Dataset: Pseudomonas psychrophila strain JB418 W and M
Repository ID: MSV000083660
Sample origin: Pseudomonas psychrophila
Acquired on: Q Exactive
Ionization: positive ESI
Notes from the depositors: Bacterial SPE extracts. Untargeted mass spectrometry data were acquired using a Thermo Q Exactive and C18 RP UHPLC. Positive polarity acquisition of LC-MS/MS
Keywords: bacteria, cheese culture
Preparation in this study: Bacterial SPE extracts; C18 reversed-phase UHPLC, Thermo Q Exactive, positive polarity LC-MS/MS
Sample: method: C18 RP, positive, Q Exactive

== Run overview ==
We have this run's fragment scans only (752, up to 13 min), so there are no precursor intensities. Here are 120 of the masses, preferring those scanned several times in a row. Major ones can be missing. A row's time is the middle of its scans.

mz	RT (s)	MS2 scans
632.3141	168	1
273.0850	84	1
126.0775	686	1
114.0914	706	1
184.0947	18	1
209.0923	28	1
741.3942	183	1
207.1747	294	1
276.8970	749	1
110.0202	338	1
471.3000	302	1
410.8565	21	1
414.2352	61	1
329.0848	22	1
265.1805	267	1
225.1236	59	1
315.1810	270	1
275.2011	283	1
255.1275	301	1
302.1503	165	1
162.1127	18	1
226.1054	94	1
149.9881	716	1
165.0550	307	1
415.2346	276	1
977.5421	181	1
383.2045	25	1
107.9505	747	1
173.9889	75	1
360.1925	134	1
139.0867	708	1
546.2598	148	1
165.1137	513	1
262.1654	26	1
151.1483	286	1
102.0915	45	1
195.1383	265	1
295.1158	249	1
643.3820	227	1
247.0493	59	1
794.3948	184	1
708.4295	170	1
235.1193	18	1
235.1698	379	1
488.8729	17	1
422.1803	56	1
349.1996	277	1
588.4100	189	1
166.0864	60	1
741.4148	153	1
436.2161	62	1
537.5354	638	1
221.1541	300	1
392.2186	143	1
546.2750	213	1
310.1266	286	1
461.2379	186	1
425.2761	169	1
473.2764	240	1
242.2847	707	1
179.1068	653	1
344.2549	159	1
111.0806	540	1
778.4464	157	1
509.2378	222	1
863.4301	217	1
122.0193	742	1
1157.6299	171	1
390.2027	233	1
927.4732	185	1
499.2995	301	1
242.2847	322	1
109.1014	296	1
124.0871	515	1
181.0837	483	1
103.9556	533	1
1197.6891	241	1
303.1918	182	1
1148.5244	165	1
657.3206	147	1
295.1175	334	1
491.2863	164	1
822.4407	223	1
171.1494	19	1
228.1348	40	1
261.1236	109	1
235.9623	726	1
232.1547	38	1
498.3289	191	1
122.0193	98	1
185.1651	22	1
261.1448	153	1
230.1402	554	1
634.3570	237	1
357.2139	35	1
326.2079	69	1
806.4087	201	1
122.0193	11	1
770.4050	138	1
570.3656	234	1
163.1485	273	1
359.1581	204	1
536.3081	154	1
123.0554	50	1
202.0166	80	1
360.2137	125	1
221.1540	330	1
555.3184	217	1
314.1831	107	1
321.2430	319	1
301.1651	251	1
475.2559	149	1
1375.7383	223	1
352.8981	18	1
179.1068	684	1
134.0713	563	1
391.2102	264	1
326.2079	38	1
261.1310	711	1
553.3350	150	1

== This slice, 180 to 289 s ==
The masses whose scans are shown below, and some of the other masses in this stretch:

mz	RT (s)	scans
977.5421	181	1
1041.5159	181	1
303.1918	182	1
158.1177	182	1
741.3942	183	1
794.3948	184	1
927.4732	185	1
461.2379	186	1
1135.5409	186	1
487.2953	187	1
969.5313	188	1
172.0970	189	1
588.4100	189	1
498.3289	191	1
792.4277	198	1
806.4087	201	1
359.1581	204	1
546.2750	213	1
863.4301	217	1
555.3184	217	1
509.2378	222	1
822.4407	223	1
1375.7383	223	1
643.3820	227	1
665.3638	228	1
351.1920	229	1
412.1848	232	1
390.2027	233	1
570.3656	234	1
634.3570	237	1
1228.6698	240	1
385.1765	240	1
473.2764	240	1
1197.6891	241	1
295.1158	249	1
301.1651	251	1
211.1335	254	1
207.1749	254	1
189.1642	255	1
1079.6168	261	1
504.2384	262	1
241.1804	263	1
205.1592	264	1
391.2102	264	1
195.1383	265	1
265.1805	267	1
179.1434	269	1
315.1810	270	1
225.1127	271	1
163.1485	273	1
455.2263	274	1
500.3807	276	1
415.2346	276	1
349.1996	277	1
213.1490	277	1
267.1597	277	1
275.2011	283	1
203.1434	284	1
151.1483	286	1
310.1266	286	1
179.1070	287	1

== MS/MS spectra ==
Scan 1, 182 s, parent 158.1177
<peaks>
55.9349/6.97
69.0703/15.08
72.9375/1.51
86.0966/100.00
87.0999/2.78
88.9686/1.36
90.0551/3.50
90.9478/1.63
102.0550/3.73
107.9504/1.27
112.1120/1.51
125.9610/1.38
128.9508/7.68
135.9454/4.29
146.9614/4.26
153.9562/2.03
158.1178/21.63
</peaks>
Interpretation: Composition C8H16NO2+; not identified further. This scan alone may not settle the call. Estimated probability 0.97.
Peaks: 158.1178 C8H16NO2+ (precursor); 86.0966 C5H12N+; 69.0703 C5H9+

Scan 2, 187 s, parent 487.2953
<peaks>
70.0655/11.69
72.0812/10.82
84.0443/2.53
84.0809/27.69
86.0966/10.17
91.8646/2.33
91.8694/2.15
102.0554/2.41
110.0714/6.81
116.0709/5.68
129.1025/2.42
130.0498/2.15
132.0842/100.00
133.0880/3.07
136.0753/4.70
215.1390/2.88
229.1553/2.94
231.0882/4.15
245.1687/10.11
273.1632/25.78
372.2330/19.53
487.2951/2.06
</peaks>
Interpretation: Small ions: 116.0709 C5H10NO2+, 110.0714 C5H8N3+, 86.0966 C5H12N+, 84.0809 C5H10N+, 72.0812 C4H10N+, 70.0655 C4H8N+.

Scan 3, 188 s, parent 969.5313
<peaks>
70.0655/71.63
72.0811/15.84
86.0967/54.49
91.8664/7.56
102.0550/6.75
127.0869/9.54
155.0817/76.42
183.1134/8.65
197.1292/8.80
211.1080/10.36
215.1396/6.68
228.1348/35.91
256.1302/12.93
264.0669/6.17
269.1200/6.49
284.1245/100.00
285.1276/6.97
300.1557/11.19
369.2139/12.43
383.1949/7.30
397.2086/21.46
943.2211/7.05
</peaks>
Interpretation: Small ions: 155.0817 C7H11N2O2+, 127.0869 C6H11N2O+, 102.0550 C4H8NO2+, 86.0967 C5H12N+, 72.0811 C4H10N+, 70.0655 C4H8N+.

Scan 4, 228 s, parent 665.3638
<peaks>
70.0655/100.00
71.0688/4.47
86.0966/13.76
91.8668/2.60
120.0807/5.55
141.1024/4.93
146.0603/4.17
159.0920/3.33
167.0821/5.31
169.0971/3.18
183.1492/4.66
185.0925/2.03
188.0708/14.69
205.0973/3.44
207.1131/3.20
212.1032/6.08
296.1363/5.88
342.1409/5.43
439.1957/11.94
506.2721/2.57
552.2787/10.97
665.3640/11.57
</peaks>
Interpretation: Likely formula C33H50N6O7 ([M+Na]+, ion C33H50N6NaO7+). This scan alone may not settle the call. Estimated probability 0.92.
Possible structures for C33H50N6O7 [M+Na]+ (probability): CCC(C)C(NC(=O)C1CCCN1C(=O)C(Cc1ccccc1)NC(=O)C1CCCN1C(=O)CN)C(=O)NC(CC(C)C)C(=O)O 6%; CCC(C)C(NC(=O)C(NC(=O)C1CCCN1C(=O)C(Cc1ccccc1)NC(=O)C1CCCN1C(=O)CN)C(C)CC)C(=O)O 4%; none of these 90%
Peaks: 665.3640 C33H50N6NaO7+ (precursor); 552.2787 C27H39N5NaO6+; 439.1957 C21H28N4NaO5+; 342.1409 C13H20N5O6+; 296.1363 C12H18N5O4+; 212.1032 C9H14N3O3+; 188.0708 C11H10NO2+; 183.1492 C10H19N2O+; 167.0821 C8H11N2O2+; 146.0603 C9H8NO+; 141.1024 C7H13N2O+; 120.0807 C8H10N+; 86.0966 C5H12N+; 70.0655 C4H8N+

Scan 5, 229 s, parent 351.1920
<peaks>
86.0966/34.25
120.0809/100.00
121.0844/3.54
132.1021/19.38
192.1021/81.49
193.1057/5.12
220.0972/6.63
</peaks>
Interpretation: Likely formula C18H26N2O5 ([M+H]+, ion C18H27N2O5+). Estimated probability 1.00.
Peaks: 220.0972 C12H14NO3+; 192.1021 C11H14NO2+; 132.1021 C6H14NO2+; 120.0809 C8H10N+; 86.0966 C5H12N+

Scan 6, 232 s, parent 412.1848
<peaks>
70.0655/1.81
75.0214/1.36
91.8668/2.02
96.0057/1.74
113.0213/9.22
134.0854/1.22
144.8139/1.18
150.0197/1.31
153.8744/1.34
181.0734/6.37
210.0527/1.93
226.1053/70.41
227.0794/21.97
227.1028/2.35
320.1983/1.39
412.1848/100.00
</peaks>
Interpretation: Likely formula C20H27N3O5 ([M+Na]+, ion C20H27N3NaO5+). Estimated probability 0.98.
Possible structures for C20H27N3O5 [M+Na]+ (probability): CC(C)CC(NC(=O)C(C)O)C(=O)NC(Cc1c[nH]c2ccccc12)C(=O)O (in silico) 13%; CCC(C)C(NC(=O)C(C)O)C(=O)NC(Cc1c[nH]c2ccccc12)C(=O)O (in silico) 5%; none of these 82%
Peaks: 412.1848 C20H27N3NaO5+ (precursor); 227.0794 C11H12N2NaO2+; 226.1053 C9H17NNaO4+; 181.0734 C10H10N2Na+; 113.0213 C3H6NaO3+

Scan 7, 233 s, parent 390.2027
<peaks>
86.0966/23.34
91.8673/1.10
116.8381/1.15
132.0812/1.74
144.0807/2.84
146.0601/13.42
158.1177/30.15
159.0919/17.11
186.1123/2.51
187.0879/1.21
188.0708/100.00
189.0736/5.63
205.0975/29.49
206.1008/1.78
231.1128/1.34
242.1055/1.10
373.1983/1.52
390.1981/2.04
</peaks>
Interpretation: Elutes with scan 6, and together they fit one molecule, C20H27N3O5, as [M+Na]+ there and [M+H]+ here. So this ion is probably C20H28N3O5+.
Possible structures for C20H27N3O5 [M+H]+ (probability): CC(C)CC(NC(=O)C(C)O)C(=O)NC(Cc1c[nH]c2ccccc12)C(=O)O (in silico) 9%; CCC(C)C(NC(=O)C(C)O)C(=O)NC(Cc1c[nH]c2ccccc12)C(=O)O (in silico) 5%; none of these 86%
Peaks: 205.0975 C11H13N2O2+; 188.0708 C11H10NO2+; 159.0919 C10H11N2+; 158.1177 C8H16NO2+; 146.0601 C9H8NO+; 86.0966 C5H12N+

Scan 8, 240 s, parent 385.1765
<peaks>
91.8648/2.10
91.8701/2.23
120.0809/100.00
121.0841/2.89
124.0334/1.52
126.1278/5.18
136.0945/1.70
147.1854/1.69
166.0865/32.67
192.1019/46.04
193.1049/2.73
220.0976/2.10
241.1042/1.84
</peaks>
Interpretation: Likely formula C21H24N2O5 ([M+H]+, ion C21H25N2O5+). Estimated probability 0.99.
Possible structures for C21H24N2O5 [M+H]+ (probability): CC(O)C(=O)NC(Cc1ccccc1)C(=O)NC(Cc1ccccc1)C(=O)O (in silico) 17%; none of these 83%
Peaks: 192.1019 C11H14NO2+; 166.0865 C9H12NO2+; 126.1278 C8H16N+; 120.0809 C8H10N+

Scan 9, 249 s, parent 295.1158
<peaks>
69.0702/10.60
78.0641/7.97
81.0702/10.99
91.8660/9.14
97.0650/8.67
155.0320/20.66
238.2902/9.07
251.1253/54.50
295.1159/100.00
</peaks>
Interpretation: Best ion formula, uncertain: C13H20NaO6+. Estimated probability 0.68.
Peaks: 295.1159 C13H20NaO6+ (precursor); 251.1253 C12H20NaO4+; 155.0320 C5H8NaO4+; 97.0650 C6H9O+; 81.0702 C6H9+; 69.0702 C5H9+

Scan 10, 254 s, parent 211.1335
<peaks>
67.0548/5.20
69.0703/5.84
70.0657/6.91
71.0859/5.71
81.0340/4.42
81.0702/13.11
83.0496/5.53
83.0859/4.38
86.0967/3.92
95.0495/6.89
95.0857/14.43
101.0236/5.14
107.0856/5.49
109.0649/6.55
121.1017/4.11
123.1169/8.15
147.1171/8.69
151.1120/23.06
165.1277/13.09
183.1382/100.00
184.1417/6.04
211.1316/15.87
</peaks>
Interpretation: Composition C12H19O3+; not identified further. Estimated probability 1.00.
Peaks: 211.1316 C12H19O3+ (precursor); 183.1382 C11H19O2+; 165.1277 C11H17O+; 151.1120 C10H15O+; 147.1171 C11H15+; 123.1169 C9H15+; 121.1017 C9H13+; 109.0649 C7H9O+; 107.0856 C8H11+; 101.0236 C4H5O3+; 95.0857 C7H11+; 95.0495 C6H7O+; 83.0859 C6H11+; 83.0496 C5H7O+; 81.0702 C6H9+; 81.0340 C5H5O+; 71.0859 C5H11+; 69.0703 C5H9+; 67.0548 C5H7+

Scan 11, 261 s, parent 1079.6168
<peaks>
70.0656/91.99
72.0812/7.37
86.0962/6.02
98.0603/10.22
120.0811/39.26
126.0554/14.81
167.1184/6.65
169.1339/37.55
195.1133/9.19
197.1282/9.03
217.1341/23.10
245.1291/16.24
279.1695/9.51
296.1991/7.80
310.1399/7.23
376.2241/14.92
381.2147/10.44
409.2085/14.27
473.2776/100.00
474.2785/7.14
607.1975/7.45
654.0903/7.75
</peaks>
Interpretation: Small ions: 169.1339 C9H17N2O+, 167.1184 C9H15N2O+, 126.0554 C6H8NO2+, 120.0811 C8H10N+, 98.0603 C5H8NO+, 86.0962 C5H12N+, 72.0812 C4H10N+, 70.0656 C4H8N+.

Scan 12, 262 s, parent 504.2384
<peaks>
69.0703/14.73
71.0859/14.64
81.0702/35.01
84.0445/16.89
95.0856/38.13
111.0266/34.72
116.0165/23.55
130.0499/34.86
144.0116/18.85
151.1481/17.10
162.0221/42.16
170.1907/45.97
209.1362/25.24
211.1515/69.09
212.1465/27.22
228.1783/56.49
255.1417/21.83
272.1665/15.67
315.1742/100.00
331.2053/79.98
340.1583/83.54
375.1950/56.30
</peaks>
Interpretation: Likely formula C22H37N3O8S ([M+H]+, ion C22H38N3O8S+). Estimated probability 0.95.
Peaks: 375.1950 C17H31N2O5S+; 340.1583 C17H26NO4S+; 331.2053 C16H31N2O3S+; 315.1742 C15H27N2O3S+; 255.1417 C14H23O2S+; 228.1783 C13H26NS+; 212.1465 C12H22NS+; 211.1515 C13H23S+; 209.1362 C13H21S+; 170.1907 C11H24N+; 162.0221 C5H8NO3S+; 151.1481 C11H19+; 144.0116 C5H6NO2S+; 130.0499 C5H8NO3+; 116.0165 C4H6NOS+; 111.0266 C6H7S+; 95.0856 C7H11+; 84.0445 C4H6NO+; 81.0702 C6H9+; 71.0859 C5H11+; 69.0703 C5H9+

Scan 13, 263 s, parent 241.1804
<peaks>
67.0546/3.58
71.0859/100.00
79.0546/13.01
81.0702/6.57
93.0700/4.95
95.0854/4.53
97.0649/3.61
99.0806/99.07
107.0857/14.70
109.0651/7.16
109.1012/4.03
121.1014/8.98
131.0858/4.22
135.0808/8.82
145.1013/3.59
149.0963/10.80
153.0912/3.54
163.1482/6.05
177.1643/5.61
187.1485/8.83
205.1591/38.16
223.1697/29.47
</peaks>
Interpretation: A weak lead: FA 14:2;O, C14H24O3, [M+H]+. Estimated probability 0.58.
Peaks: 223.1697 C14H23O2+; 205.1591 C14H21O+; 187.1485 C14H19+; 177.1643 C13H21+; 163.1482 C12H19+; 131.0858 C10H11+; 121.1014 C9H13+; 109.1012 C8H13+; 109.0651 C7H9O+; 107.0857 C8H11+; 99.0806 C6H11O+; 95.0854 C7H11+; 93.0700 C7H9+; 81.0702 C6H9+; 79.0546 C6H7+; 71.0859 C5H11+

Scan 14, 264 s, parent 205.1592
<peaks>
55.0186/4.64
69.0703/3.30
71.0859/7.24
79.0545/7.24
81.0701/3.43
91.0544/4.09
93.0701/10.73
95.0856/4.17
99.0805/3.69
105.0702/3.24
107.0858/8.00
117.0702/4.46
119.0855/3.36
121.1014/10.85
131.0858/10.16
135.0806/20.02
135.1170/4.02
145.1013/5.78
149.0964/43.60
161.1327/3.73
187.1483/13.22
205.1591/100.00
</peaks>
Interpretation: Appears at about the same time as scan 13, and the two masses fit one molecule, C14H24O3, as [M+H]+ there and [M+H-2H2O]+ here. The ion is then C14H21O+.
Peaks: 205.1591 C14H21O+ (precursor); 187.1483 C14H19+; 161.1327 C12H17+; 149.0964 C10H13O+; 145.1013 C11H13+; 135.1170 C10H15+; 135.0806 C9H11O+; 131.0858 C10H11+; 121.1014 C9H13+; 119.0855 C9H11+; 117.0702 C9H9+; 107.0858 C8H11+; 105.0702 C8H9+; 99.0805 C6H11O+; 95.0856 C7H11+; 93.0701 C7H9+; 91.0544 C7H7+; 81.0701 C6H9+; 79.0545 C6H7+; 71.0859 C5H11+; 69.0703 C5H9+; 55.0186 C3H3O+

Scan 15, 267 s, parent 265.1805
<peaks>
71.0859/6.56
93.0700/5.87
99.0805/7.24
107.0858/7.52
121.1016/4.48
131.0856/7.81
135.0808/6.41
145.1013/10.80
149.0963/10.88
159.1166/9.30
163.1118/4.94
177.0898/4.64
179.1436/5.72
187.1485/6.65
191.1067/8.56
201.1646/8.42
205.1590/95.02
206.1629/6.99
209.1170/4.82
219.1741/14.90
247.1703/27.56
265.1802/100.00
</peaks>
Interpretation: Composition C16H25O3+; not identified further. Estimated probability 1.00.
Peaks: 265.1802 C16H25O3+ (precursor); 247.1703 C16H23O2+; 219.1741 C15H23O+; 209.1170 C12H17O3+; 205.1590 C14H21O+; 201.1646 C15H21+; 191.1067 C12H15O2+; 187.1485 C14H19+; 179.1436 C12H19O+; 163.1118 C11H15O+; 159.1166 C12H15+; 149.0963 C10H13O+; 145.1013 C11H13+; 135.0808 C9H11O+; 131.0856 C10H11+; 121.1016 C9H13+; 107.0858 C8H11+; 99.0805 C6H11O+; 93.0700 C7H9+; 71.0859 C5H11+

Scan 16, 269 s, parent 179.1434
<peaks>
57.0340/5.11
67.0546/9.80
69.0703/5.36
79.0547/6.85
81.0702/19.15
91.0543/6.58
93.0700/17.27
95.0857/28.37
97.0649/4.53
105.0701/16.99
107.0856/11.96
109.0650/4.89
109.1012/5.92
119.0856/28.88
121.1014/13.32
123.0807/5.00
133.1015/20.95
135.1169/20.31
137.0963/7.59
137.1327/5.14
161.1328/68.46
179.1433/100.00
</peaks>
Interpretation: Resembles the [M+H-2H2O]+ spectrum of 10-Hydroxydecanoic acid (O=C(O)CCCCCCCCCO, m/z 153.1274); the precursor differs by +C2H2. (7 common, 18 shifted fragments) That gives C12H19O+. Reads as C2H2 more (two carbons and a double bond). Treat the relationship as a lead only.
Peaks: 179.1433 C12H19O+ (precursor); 161.1328 C12H17+; 137.1327 C10H17+; 137.0963 C9H13O+; 135.1169 C10H15+; 133.1015 C10H13+; 123.0807 C8H11O+; 121.1014 C9H13+; 119.0856 C9H11+; 109.1012 C8H13+; 109.0650 C7H9O+; 107.0856 C8H11+; 105.0701 C8H9+; 97.0649 C6H9O+; 95.0857 C7H11+; 93.0700 C7H9+; 91.0543 C7H7+; 81.0702 C6H9+; 79.0547 C6H7+; 69.0703 C5H9+; 67.0546 C5H7+; 57.0340 C3H5O+

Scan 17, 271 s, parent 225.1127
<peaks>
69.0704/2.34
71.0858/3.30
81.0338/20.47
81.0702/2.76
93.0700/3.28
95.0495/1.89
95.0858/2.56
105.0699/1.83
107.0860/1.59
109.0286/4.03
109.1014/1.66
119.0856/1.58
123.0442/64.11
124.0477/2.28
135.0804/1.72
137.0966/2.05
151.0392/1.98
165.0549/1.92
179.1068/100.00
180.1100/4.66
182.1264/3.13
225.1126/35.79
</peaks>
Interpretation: Likely formula C12H16O4 ([M+H]+, ion C12H17O4+). Estimated probability 0.98.
Peaks: 225.1126 C12H17O4+ (precursor); 179.1068 C11H15O2+; 123.0442 C7H7O2+; 109.0286 C6H5O2+; 81.0338 C5H5O+

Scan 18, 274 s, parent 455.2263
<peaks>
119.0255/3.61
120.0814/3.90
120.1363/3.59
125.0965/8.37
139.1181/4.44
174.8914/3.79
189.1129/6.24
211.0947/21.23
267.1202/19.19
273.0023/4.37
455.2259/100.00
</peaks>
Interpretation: Small ions: 125.0965 C8H13O+, 120.0814 C8H10N+.

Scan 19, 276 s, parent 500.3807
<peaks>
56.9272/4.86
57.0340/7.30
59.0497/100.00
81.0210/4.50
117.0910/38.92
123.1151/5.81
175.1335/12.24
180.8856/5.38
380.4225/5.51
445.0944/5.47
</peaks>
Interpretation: Likely PPG (8), CC(O)COC(C)COC(C)COC(C)COC(C)COC(C)COC(C)COC(C)CO (C24H50O9, [M+NH4]+). Estimated probability 0.71. Likely class: Organooxygen compounds.
Possible structures for C24H50O9 [M+NH4]+ (probability): PPG (8), CC(O)COC(C)COC(C)COC(C)COC(C)COC(C)COC(C)COC(C)CO 71%; CC(O)COC(C)COC(C)COC(C)COCC(C)OCC(C)OCC(C)OCC(C)O 6%; none of these 23%
Peaks: 175.1335 C9H19O3+; 117.0910 C6H13O2+; 59.0497 C3H7O+; 57.0340 C3H5O+

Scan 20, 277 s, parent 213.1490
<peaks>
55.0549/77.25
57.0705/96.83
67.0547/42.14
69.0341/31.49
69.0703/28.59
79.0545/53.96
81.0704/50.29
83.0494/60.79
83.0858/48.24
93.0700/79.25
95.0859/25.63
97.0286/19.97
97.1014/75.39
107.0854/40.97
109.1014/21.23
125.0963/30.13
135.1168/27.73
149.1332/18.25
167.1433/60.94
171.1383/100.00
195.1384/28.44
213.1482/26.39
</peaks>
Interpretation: Composition C12H21O3+; not identified further. Estimated probability 1.00.
Peaks: 213.1482 C12H21O3+ (precursor); 195.1384 C12H19O2+; 171.1383 C10H19O2+; 167.1433 C11H19O+; 149.1332 C11H17+; 135.1168 C10H15+; 125.0963 C8H13O+; 109.1014 C8H13+; 107.0854 C8H11+; 97.1014 C7H13+; 97.0286 C5H5O2+; 95.0859 C7H11+; 93.0700 C7H9+; 83.0858 C6H11+; 83.0494 C5H7O+; 81.0704 C6H9+; 79.0545 C6H7+; 69.0703 C5H9+; 69.0341 C4H5O+; 67.0547 C5H7+; 57.0705 C4H9+; 55.0549 C4H7+

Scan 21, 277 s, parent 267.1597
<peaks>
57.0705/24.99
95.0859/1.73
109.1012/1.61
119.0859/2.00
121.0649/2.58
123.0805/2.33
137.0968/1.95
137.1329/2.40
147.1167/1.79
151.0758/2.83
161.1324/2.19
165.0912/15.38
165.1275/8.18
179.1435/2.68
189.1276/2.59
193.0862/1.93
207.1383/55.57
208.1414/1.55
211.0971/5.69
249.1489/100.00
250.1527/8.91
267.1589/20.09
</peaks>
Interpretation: Composition C15H23O4+; not identified further. Estimated probability 0.99.
Peaks: 267.1589 C15H23O4+ (precursor); 249.1489 C15H21O3+; 211.0971 C11H15O4+; 207.1383 C13H19O2+; 165.1275 C11H17O+; 165.0912 C10H13O2+; 57.0705 C4H9+

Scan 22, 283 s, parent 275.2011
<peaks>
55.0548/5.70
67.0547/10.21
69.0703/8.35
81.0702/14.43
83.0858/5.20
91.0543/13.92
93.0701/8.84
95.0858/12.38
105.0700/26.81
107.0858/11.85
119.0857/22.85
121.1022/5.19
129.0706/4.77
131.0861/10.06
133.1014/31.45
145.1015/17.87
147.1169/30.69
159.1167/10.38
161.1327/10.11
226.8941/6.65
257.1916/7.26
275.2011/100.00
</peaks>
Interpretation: Composition C18H27O2+; not identified further. Estimated probability 1.00.
Peaks: 275.2011 C18H27O2+ (precursor); 161.1327 C12H17+; 159.1167 C12H15+; 147.1169 C11H15+; 145.1015 C11H13+; 133.1014 C10H13+; 131.0861 C10H11+; 129.0706 C10H9+; 121.1022 C9H13+; 119.0857 C9H11+; 107.0858 C8H11+; 105.0700 C8H9+; 95.0858 C7H11+; 93.0701 C7H9+; 91.0543 C7H7+; 83.0858 C6H11+; 81.0702 C6H9+; 69.0703 C5H9+; 67.0547 C5H7+; 55.0548 C4H7+

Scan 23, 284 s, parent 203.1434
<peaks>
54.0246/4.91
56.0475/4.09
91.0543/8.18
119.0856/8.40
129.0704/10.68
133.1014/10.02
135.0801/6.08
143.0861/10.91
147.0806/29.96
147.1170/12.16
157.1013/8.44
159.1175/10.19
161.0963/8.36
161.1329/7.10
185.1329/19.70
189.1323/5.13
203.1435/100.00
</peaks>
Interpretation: Composition C14H19O+; not identified further. Estimated probability 1.00.
Peaks: 203.1435 C14H19O+ (precursor); 185.1329 C14H17+; 161.1329 C12H17+; 161.0963 C11H13O+; 159.1175 C12H15+; 157.1013 C12H13+; 147.1170 C11H15+; 147.0806 C10H11O+; 143.0861 C11H11+; 135.0801 C9H11O+; 133.1014 C10H13+; 129.0704 C10H9+; 119.0856 C9H11+; 91.0543 C7H7+

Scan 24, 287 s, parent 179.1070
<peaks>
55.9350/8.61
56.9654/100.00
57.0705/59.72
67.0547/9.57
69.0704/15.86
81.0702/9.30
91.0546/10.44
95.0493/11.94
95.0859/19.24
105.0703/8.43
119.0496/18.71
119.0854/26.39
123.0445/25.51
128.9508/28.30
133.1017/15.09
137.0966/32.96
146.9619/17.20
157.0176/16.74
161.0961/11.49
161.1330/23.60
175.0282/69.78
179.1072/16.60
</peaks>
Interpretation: Composition C11H15O2+; not identified further.

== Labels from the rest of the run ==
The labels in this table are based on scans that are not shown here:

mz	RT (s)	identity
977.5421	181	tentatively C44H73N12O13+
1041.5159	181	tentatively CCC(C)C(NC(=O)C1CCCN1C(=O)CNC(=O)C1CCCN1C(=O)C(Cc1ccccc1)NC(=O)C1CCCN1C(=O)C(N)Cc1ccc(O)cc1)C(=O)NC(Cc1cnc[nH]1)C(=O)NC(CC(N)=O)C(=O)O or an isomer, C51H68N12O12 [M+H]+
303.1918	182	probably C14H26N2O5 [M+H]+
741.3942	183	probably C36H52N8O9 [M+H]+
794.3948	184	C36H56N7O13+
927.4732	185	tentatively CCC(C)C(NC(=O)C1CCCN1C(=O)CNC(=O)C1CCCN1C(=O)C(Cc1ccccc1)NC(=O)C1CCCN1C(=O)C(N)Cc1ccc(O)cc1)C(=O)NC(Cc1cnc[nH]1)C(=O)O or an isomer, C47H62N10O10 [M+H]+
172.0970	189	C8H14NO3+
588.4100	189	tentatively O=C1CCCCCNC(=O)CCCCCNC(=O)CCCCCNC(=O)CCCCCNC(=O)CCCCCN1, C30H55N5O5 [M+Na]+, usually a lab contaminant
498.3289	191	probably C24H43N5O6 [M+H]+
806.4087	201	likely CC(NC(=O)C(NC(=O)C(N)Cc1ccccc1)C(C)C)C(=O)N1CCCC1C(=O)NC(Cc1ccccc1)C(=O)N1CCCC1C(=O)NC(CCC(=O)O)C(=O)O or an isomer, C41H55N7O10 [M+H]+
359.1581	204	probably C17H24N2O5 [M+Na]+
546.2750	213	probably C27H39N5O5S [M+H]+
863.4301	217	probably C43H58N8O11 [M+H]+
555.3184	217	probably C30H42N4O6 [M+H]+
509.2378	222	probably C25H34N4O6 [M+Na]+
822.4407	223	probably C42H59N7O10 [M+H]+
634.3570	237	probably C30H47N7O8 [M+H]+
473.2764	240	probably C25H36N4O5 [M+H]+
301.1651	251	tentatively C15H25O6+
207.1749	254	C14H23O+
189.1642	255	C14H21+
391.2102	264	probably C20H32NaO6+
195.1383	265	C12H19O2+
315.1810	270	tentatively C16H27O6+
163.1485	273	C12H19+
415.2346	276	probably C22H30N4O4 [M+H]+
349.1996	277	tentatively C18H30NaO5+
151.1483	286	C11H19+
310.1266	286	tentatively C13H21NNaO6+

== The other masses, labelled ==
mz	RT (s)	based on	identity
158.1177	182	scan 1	probably C8H16NO2+
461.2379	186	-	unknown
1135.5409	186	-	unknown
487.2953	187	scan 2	unknown
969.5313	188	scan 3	unknown
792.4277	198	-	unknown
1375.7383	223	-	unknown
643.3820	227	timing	probably [M+H]+ of the molecule that gives 665.3638 (C33H50N6O7)
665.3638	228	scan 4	probably C33H50N6O7 [M+Na]+
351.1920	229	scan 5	probably C18H26N2O5 [M+H]+
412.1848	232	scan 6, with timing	probably [M+Na]+ of the molecule that gives 390.2027 (C20H27N3O5)
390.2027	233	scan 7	probably C20H27N3O5 [M+H]+
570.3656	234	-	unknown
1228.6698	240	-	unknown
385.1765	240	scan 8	probably C21H24N2O5 [M+H]+
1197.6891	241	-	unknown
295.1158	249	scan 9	tentatively C13H20NaO6+
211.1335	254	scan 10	C12H19O3+
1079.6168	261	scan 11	unknown
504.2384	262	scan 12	probably C22H37N3O8S [M+H]+
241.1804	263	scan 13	tentatively FA 14:2;O, C14H24O3 [M+H]+
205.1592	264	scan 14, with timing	probably [M+H-2H2O]+ of the molecule that gives 241.1804 (tentatively FA 14:2;O)
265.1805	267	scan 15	C16H25O3+
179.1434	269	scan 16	C12H19O+
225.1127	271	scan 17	probably C12H16O4 [M+H]+
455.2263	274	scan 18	unknown
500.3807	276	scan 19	likely PPG (8), C24H50O9 [M+NH4]+, usually a lab contaminant
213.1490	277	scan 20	C12H21O3+
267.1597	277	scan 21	C15H23O4+
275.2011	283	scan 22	C18H27O2+
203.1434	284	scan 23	C14H19O+
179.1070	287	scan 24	probably C11H15O2+

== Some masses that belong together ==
- At 228 s, 2 masses probably come from one molecule, C33H50N6O7: 665.3638 [M+Na]+ and 643.3820 [M+H]+.
- At 233 s, 2 masses probably come from one molecule, C20H27N3O5: 390.2027 [M+H]+ and 412.1848 [M+Na]+.
- At 263 s, 2 masses probably come from one molecule, tentatively FA 14:2;O (C14H24O3): 241.1804 [M+H]+ and 205.1592 [M+H-2H2O]+.